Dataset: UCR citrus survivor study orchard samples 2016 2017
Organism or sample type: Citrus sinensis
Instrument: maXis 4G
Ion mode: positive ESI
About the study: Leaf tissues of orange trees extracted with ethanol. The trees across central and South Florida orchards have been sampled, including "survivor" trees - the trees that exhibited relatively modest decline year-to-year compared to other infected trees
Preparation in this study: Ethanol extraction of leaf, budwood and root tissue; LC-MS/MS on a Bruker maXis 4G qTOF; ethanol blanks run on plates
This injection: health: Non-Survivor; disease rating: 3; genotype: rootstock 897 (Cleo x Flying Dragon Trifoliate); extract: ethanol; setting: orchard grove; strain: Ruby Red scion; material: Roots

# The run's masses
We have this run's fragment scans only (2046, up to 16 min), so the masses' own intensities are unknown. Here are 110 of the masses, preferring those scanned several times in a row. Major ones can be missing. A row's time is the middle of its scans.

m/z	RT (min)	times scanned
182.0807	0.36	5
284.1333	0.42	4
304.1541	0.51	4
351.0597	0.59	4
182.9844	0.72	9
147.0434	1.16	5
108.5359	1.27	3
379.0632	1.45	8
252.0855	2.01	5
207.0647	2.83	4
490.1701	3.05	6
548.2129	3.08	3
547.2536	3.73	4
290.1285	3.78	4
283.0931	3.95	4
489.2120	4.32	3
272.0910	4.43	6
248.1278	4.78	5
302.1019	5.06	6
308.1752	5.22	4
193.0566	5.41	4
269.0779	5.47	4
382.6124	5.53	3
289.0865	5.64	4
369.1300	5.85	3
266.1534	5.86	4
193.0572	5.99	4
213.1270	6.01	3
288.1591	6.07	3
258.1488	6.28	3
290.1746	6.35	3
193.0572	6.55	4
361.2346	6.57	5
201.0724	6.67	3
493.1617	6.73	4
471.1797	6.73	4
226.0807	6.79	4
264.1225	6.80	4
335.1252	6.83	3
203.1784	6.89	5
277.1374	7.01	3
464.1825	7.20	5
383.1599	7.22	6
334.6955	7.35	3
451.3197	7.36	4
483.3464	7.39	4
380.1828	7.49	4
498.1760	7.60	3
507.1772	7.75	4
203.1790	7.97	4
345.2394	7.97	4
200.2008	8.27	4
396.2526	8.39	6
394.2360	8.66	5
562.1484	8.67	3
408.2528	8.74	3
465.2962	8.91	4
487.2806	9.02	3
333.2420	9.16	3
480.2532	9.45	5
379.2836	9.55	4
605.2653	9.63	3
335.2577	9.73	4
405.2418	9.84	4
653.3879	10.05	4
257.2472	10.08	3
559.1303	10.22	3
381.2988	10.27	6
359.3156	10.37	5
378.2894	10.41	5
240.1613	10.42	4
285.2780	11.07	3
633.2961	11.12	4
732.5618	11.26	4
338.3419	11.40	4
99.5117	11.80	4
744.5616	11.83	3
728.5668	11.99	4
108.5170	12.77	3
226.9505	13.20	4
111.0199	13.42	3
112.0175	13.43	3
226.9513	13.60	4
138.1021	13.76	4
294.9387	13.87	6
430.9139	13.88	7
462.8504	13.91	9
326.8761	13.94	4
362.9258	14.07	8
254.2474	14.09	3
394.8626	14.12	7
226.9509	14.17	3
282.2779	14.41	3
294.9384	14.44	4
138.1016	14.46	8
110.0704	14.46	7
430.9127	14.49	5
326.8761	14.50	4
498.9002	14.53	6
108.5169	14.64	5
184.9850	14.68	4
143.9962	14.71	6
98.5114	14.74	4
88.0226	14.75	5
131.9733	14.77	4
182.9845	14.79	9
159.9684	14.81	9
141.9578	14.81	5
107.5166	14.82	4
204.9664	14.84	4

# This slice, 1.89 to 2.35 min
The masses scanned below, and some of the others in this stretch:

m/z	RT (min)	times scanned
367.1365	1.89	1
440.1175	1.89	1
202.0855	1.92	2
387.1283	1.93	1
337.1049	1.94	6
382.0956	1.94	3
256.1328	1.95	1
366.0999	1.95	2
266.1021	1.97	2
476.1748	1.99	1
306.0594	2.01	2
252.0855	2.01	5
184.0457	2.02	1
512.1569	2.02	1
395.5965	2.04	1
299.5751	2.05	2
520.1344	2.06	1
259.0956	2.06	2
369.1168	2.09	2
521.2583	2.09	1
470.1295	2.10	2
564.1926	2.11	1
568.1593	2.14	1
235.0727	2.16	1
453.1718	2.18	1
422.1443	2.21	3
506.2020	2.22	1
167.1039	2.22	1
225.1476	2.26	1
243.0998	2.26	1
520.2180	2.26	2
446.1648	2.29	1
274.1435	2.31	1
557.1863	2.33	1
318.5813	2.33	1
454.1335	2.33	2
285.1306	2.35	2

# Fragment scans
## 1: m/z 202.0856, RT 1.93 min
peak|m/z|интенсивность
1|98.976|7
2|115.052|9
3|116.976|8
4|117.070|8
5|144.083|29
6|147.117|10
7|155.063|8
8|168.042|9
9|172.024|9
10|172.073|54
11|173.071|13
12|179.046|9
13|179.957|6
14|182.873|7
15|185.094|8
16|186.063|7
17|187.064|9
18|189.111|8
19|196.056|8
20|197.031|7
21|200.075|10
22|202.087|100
Tentative composition C12H12NO2+.

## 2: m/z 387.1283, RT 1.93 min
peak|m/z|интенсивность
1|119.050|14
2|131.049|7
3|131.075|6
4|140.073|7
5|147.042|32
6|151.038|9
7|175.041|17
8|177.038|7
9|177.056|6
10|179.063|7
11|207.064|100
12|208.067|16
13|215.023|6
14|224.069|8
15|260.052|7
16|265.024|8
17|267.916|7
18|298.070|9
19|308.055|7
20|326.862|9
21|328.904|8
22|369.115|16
C17H23O10+; most likely C17H22O10 as [M+H]+. No structure assigned. Likely class: Cinnamic acids and derivatives.
Peak formulas, by exact mass: 369.115 C17H21O9+ (loss of H2O); 207.064 C11H11O4+ (loss of C6H12O6); 177.038 C6H9O6+; 151.038 C8H7O3+; 147.042 C9H7O2+; 131.049 C9H7O+; 119.050 C8H7O+

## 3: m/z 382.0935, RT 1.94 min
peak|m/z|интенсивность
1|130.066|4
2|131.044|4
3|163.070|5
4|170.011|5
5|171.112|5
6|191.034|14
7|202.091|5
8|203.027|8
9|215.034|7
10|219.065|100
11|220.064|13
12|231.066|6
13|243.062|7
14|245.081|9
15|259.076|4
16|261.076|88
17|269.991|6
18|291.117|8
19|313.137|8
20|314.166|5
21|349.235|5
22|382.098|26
C17H20NO7S+; most likely C17H19NO7S as [M+H]+. No structure assigned. This scan alone may not settle the call.
Peak formulas, by exact mass: 382.098 precursor; 259.076 C15H15O2S+ (loss of C2H5NO5); 245.081 C14H13O4+ (loss of C3H7NO3S); 220.064 C8H14NO4S+ (loss of C9H6O3); 219.065 C12H11O4+ (loss of C5H9NO3S); 215.034 C12H7O4+ (loss of C5H13NO3S); 191.034 C10H7O4+ (loss of C7H13NO3S); 170.011 C3H8NO5S+; 130.066 C9H8N+

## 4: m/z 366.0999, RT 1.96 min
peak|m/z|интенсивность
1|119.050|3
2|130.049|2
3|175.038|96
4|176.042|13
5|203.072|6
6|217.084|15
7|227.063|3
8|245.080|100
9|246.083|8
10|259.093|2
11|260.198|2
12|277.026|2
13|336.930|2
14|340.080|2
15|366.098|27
Tentative composition C17H20NO6S+.
Peak formulas, by exact mass: 366.098 precursor; 245.080 C14H13O4+ (loss of C3H7NO2S); 217.084 C13H13O3+ (loss of C4H7NO3S); 203.072 C9H15O3S+ (loss of C8H5NO3); 175.038 C10H7O3+ (loss of C7H13NO3S)

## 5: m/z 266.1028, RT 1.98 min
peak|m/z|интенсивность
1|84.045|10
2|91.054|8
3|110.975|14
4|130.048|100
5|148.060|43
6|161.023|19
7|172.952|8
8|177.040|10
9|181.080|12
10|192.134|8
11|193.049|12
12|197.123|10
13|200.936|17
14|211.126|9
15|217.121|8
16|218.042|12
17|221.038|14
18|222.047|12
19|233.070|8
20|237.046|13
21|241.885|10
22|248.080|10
C13H16NO5+; most likely C13H15NO5 as [M+H]+. No structure assigned. Likely class: Carboxylic acids and derivatives.
Possible structures for C13H15NO5 [M+H]+ (probability): N-Phenylacetylglutamic acid, O=C(O)CCC(NC(=O)Cc1ccccc1)C(=O)O: 0.31; other: 0.69
Peak formulas, by exact mass: 218.042 C11H8NO4+; 193.049 C10H9O4+ (loss of C3H7NO); 161.023 C9H5O3+ (loss of C4H11NO2); 148.060 C5H10NO4+ (loss of C8H6O); 130.048 C5H8NO3+ (loss of C8H8O2); 91.054 C7H7+ (loss of C6H9NO5); 84.045 C4H6NO+ (loss of C9H10O4)

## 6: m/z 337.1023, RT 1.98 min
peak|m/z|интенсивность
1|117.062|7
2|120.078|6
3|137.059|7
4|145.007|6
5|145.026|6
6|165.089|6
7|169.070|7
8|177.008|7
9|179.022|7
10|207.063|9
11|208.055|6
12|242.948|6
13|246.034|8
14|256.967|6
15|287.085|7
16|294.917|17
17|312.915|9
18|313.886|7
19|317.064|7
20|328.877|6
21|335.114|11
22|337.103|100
Tentative composition C18H18NaO5+. This scan alone may not settle the call.

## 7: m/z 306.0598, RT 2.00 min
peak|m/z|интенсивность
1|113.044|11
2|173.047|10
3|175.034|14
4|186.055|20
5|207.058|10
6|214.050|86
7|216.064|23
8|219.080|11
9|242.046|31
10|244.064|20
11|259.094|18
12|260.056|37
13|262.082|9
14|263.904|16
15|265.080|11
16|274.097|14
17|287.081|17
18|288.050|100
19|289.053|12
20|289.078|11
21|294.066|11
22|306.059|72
Ion formula C14H12NO7+; adduct and structure open.
Peak formulas, by exact mass: 306.059 precursor; 288.050 C14H10NO6+ (loss of H2O); 260.056 C13H10NO5+ (loss of CH2O2); 242.046 C13H8NO4+ (loss of CH2O2 + H2O); 216.064 C12H10NO3+ (loss of C2H2O4); 214.050 C12H8NO3+ (loss of C2H4O4); 186.055 C11H8NO2+ (loss of C3H4O5)

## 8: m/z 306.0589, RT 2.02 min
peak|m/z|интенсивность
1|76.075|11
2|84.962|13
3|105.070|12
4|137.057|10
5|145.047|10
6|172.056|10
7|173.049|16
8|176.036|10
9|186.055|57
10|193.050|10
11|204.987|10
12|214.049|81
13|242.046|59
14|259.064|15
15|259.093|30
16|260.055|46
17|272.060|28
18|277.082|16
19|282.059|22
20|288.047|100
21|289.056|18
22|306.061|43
Ion formula C14H12NO7+; adduct and structure open. This scan alone may not settle the call.
Peak formulas, by exact mass: 306.061 precursor; 288.047 C14H10NO6+ (loss of H2O); 260.055 C13H10NO5+ (loss of CH2O2); 242.046 C13H8NO4+ (loss of CH2O2 + H2O); 214.049 C12H8NO3+ (loss of C2H4O4); 193.050 C10H9O4+ (loss of C4H3NO3); 186.055 C11H8NO2+ (loss of C3H4O5); 105.070 C8H9+

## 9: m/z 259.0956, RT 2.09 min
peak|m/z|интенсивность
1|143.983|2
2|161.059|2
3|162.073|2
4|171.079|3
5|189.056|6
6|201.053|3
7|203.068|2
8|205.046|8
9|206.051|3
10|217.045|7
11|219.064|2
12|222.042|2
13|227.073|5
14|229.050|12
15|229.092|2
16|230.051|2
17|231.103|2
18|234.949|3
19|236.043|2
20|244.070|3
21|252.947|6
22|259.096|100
C15H15O4+; most likely C15H14O4 as [M+H]+. No structure assigned.

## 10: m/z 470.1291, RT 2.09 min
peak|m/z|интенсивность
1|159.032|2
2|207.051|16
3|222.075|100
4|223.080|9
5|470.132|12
Tentative composition C20H24NO12+.
Peak formulas, by exact mass: 470.132 precursor; 222.075 C11H12NO4+

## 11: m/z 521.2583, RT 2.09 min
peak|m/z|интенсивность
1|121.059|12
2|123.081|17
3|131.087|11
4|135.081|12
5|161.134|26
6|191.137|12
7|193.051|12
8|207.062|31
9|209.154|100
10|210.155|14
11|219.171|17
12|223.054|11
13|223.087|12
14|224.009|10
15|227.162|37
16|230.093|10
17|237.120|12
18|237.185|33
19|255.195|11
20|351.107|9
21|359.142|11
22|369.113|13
Tentative composition C24H41O12+.
Possible structures for C24H40O12 [M+H]+ (probability): CC1=CC(=O)CC(C)(C)C1(O)CCC(C)OC1OC(COC2OC(CO)C(O)C2O)C(O)C(O)C1O: 0.14; 7,8-Dihydrovomifoliol 9-[apiosyl-(1->6)-glucoside], CC1=CC(=O)CC(C)(C)C1(O)CCC(C)OC1OC(COC2OCC(O)(CO)C2O)C(O)C(O)C1O: 0.05; CC(CCC1C(CO)=CC(=O)CC1(C)C)OC1OC(CO)C(O)C(O)C1OC1OCC(O)(CO)C1O: 0.03; other: 0.78
Peak formulas, by exact mass: 255.195 C15H27O3+; 237.185 C15H25O2+; 227.162 C13H23O3+; 209.154 C13H21O2+; 135.081 C9H11O+; 123.081 C8H11O+

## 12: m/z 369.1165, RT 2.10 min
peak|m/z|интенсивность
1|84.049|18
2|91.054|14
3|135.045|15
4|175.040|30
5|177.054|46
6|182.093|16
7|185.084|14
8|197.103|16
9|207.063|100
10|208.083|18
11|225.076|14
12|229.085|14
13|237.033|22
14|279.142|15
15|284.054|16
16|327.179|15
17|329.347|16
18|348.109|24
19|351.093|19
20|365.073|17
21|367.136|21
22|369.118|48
Tentative composition C17H21O9+.

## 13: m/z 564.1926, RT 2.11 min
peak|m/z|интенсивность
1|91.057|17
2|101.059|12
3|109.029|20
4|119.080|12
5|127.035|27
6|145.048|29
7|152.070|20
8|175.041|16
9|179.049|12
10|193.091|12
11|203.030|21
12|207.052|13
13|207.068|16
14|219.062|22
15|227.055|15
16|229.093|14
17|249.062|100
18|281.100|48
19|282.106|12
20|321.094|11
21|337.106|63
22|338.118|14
Tentative formulas, best first: C24H30N5O11+ 0.08. Small ions: 119.080 C4H11N2O2+.

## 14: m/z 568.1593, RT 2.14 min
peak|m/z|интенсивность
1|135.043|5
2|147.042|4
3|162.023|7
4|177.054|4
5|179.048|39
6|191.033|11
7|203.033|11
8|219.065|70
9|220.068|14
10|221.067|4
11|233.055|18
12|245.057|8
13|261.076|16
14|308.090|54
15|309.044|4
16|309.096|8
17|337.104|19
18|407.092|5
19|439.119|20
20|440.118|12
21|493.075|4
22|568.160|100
C24H30N3O11S+; most likely C24H29N3O11S as [M+H]+. No structure assigned. Likely class: Carboxylic acids and derivatives.
Possible structures for C24H29N3O11S [M+H]+ (probability): COc1cc2oc(=O)ccc2cc1C(SCC(NC(=O)CCC(N)C(=O)O)C(=O)NCC(=O)O)C(O)C(C)=O: 0.10; CC1(C)Oc2cc(O)c3ccc(=O)oc3c2C(SCC(NC(=O)CCC(N)C(=O)O)C(=O)NCC(=O)O)C1O (in silico): 0.09; CC1(C)Oc2c(O)cc3ccc(=O)oc3c2C(SCC(NC(=O)CCC(N)C(=O)O)C(=O)NCC(=O)O)C1O (in silico): 0.03; other: 0.78
Peak formulas, by exact mass: 568.160 precursor; 493.075 C22H21O11S+ (loss of C2H9N3); 439.119 C20H23O11+ (loss of C4H7N3S); 233.055 C11H9N2O4+; 219.065 C12H11O4+; 191.033 C10H7O4+; 177.054 C10H9O3+; 162.023 C5H8NO3S+; 135.043 C8H7O2+

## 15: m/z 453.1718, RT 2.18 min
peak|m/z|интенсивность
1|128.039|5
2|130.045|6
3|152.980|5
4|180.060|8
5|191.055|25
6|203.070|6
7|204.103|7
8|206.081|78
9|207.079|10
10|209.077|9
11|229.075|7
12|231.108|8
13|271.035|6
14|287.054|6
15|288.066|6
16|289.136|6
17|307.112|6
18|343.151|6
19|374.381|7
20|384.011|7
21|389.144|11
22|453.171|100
Ion formula C20H30NaO10+; adduct and structure open. This ion alone may not settle the call.

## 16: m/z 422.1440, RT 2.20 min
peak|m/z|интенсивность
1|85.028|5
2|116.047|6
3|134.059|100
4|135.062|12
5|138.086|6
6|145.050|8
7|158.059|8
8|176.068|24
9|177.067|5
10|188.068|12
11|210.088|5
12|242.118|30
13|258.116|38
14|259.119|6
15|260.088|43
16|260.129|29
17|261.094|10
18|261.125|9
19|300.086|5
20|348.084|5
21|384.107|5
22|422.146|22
Tentative composition C20H24NO9+. This scan alone may not settle the call.
Peak formulas, by exact mass: 422.146 precursor; 300.086 C16H14NO5+ (loss of C4H10O4); 261.125 C19H17O+; 260.129 C15H18NO3+ (loss of C5H6O6); 242.118 C15H16NO2+ (loss of C5H8O7); 158.059 C10H8NO+; 145.050 C6H9O4+; 134.059 C8H8NO+; 85.028 C4H5O2+

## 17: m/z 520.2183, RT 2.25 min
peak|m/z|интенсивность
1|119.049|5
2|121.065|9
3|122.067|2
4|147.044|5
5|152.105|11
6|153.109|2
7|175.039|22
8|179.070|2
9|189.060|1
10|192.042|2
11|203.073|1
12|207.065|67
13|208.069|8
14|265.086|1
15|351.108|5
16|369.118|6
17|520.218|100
C26H34NO10+; most likely C26H33NO10 as [M+H]+. No structure assigned. Likely class: Cinnamic acids and derivatives.
Possible structures for C26H33NO10 [M+H]+ (probability): CNCCc1ccc(OC2OC(COC(=O)C=Cc3cc(OC)c(O)c(OC)c3)C(O)C(O)C2O)cc1 (in silico): 0.21; other: 0.79
Peak formulas, by exact mass: 520.218 precursor; 369.118 C17H21O9+ (loss of C9H13NO); 351.108 C17H19O8+ (loss of C9H15NO2); 207.065 C11H11O4+; 175.039 C10H7O3+; 152.105 C9H14NO+; 147.044 C9H7O2+; 121.065 C8H9O+; 119.049 C8H7O+

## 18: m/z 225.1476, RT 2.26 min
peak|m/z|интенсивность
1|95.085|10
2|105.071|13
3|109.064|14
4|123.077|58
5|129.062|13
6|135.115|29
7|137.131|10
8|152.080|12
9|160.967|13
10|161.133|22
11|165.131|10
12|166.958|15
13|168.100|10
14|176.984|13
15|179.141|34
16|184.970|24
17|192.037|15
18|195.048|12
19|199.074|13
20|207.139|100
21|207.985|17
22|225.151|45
Ion formula C13H21O3+; adduct and structure open. Some main peaks are unassigned, so the spectrum may be mixed.

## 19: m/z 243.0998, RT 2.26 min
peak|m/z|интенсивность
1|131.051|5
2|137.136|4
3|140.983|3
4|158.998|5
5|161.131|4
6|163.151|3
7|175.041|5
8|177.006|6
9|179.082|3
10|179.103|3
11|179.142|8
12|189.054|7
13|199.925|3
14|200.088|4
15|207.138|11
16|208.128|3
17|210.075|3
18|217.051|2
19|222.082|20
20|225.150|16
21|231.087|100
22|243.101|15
Ion formula C15H15O3+; adduct and structure open. This scan alone may not settle the call. Some main peaks are unassigned, so the spectrum may be mixed.

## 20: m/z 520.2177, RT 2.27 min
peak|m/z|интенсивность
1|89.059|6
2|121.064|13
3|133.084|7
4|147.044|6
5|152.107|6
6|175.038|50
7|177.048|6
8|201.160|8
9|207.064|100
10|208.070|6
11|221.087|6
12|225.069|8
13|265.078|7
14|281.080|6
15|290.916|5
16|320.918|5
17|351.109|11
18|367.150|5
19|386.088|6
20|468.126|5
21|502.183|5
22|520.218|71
Ion formula C26H34NO10+; adduct and structure open. Likely class: Cinnamic acids and derivatives. This scan alone may not settle the call.
Peak formulas, by exact mass: 520.218 precursor; 367.150 C22H23O5+ (loss of C4H11NO5); 351.109 C17H19O8+ (loss of C9H15NO2); 281.080 C17H13O4+; 207.064 C11H11O4+; 175.038 C10H7O3+; 152.107 C9H14NO+; 147.044 C9H7O2+; 133.084 C6H13O3+; 121.064 C8H9O+; 89.059 C4H9O2+

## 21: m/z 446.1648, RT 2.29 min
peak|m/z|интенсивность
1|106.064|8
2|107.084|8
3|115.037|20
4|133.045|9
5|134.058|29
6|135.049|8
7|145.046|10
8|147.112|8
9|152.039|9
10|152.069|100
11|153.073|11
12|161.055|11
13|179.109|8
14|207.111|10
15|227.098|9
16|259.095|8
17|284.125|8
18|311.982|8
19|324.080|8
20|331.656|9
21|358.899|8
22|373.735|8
C19H28NO11+; most likely C19H27NO11 as [M+H]+. No structure assigned.
Possible structures for C19H27NO11 [M+H]+ (probability): Lucuminamide, NC(=O)C(OC1OC(COC2OCC(O)C(O)C2O)C(O)C(O)C1O)c1ccccc1: 0.29; other: 0.71
Peak formulas, by exact mass: 152.069 C8H10NO2+; 134.058 C8H8NO+; 107.084 C8H11+; 106.064 C7H8N+

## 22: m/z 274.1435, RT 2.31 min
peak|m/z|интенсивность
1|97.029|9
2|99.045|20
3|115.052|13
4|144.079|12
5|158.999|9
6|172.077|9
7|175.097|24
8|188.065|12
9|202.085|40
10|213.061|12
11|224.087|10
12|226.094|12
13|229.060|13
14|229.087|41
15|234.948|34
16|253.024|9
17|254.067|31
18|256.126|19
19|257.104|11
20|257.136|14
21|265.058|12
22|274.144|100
Tentative composition C16H20NO3+.

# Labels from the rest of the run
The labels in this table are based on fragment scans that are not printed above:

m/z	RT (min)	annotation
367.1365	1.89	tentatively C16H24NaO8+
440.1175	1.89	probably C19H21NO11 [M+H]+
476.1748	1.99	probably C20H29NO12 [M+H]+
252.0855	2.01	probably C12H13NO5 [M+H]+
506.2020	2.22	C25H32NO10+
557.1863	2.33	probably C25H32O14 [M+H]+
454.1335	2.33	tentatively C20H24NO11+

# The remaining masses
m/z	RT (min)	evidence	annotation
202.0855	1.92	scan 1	tentatively C12H12NO2+
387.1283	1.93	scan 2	probably C17H22O10 [M+H]+
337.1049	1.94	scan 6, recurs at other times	tentatively C18H18NaO5+ (perhaps background, or a peak's tail)
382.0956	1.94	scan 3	probably C17H19NO7S [M+H]+
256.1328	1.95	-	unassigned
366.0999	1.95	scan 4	tentatively C17H20NO6S+
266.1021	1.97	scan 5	probably C13H15NO5 [M+H]+
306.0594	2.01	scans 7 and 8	C14H12NO7+
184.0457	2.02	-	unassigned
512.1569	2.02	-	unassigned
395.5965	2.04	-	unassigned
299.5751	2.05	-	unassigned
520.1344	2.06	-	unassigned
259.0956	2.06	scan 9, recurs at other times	probably C15H14O4 [M+H]+ (perhaps background, or a peak's tail)
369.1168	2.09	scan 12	tentatively C17H21O9+
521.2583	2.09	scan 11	tentatively C24H41O12+
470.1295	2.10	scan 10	tentatively C20H24NO12+
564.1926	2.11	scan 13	unassigned
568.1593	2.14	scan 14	probably C24H29N3O11S [M+H]+
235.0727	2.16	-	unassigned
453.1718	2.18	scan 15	probably C20H30NaO10+
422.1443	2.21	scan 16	tentatively C20H24NO9+
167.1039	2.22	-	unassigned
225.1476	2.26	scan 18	probably C13H21O3+ (the spectrum may be mixed)
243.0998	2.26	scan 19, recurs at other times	probably C15H15O3+ (the spectrum may be mixed) (perhaps background, or a peak's tail)
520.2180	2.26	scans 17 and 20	probably C26H33NO10 [M+H]+
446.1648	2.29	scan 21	probably C19H27NO11 [M+H]+
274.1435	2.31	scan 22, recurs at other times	tentatively C16H20NO3+ (perhaps background, or a peak's tail)
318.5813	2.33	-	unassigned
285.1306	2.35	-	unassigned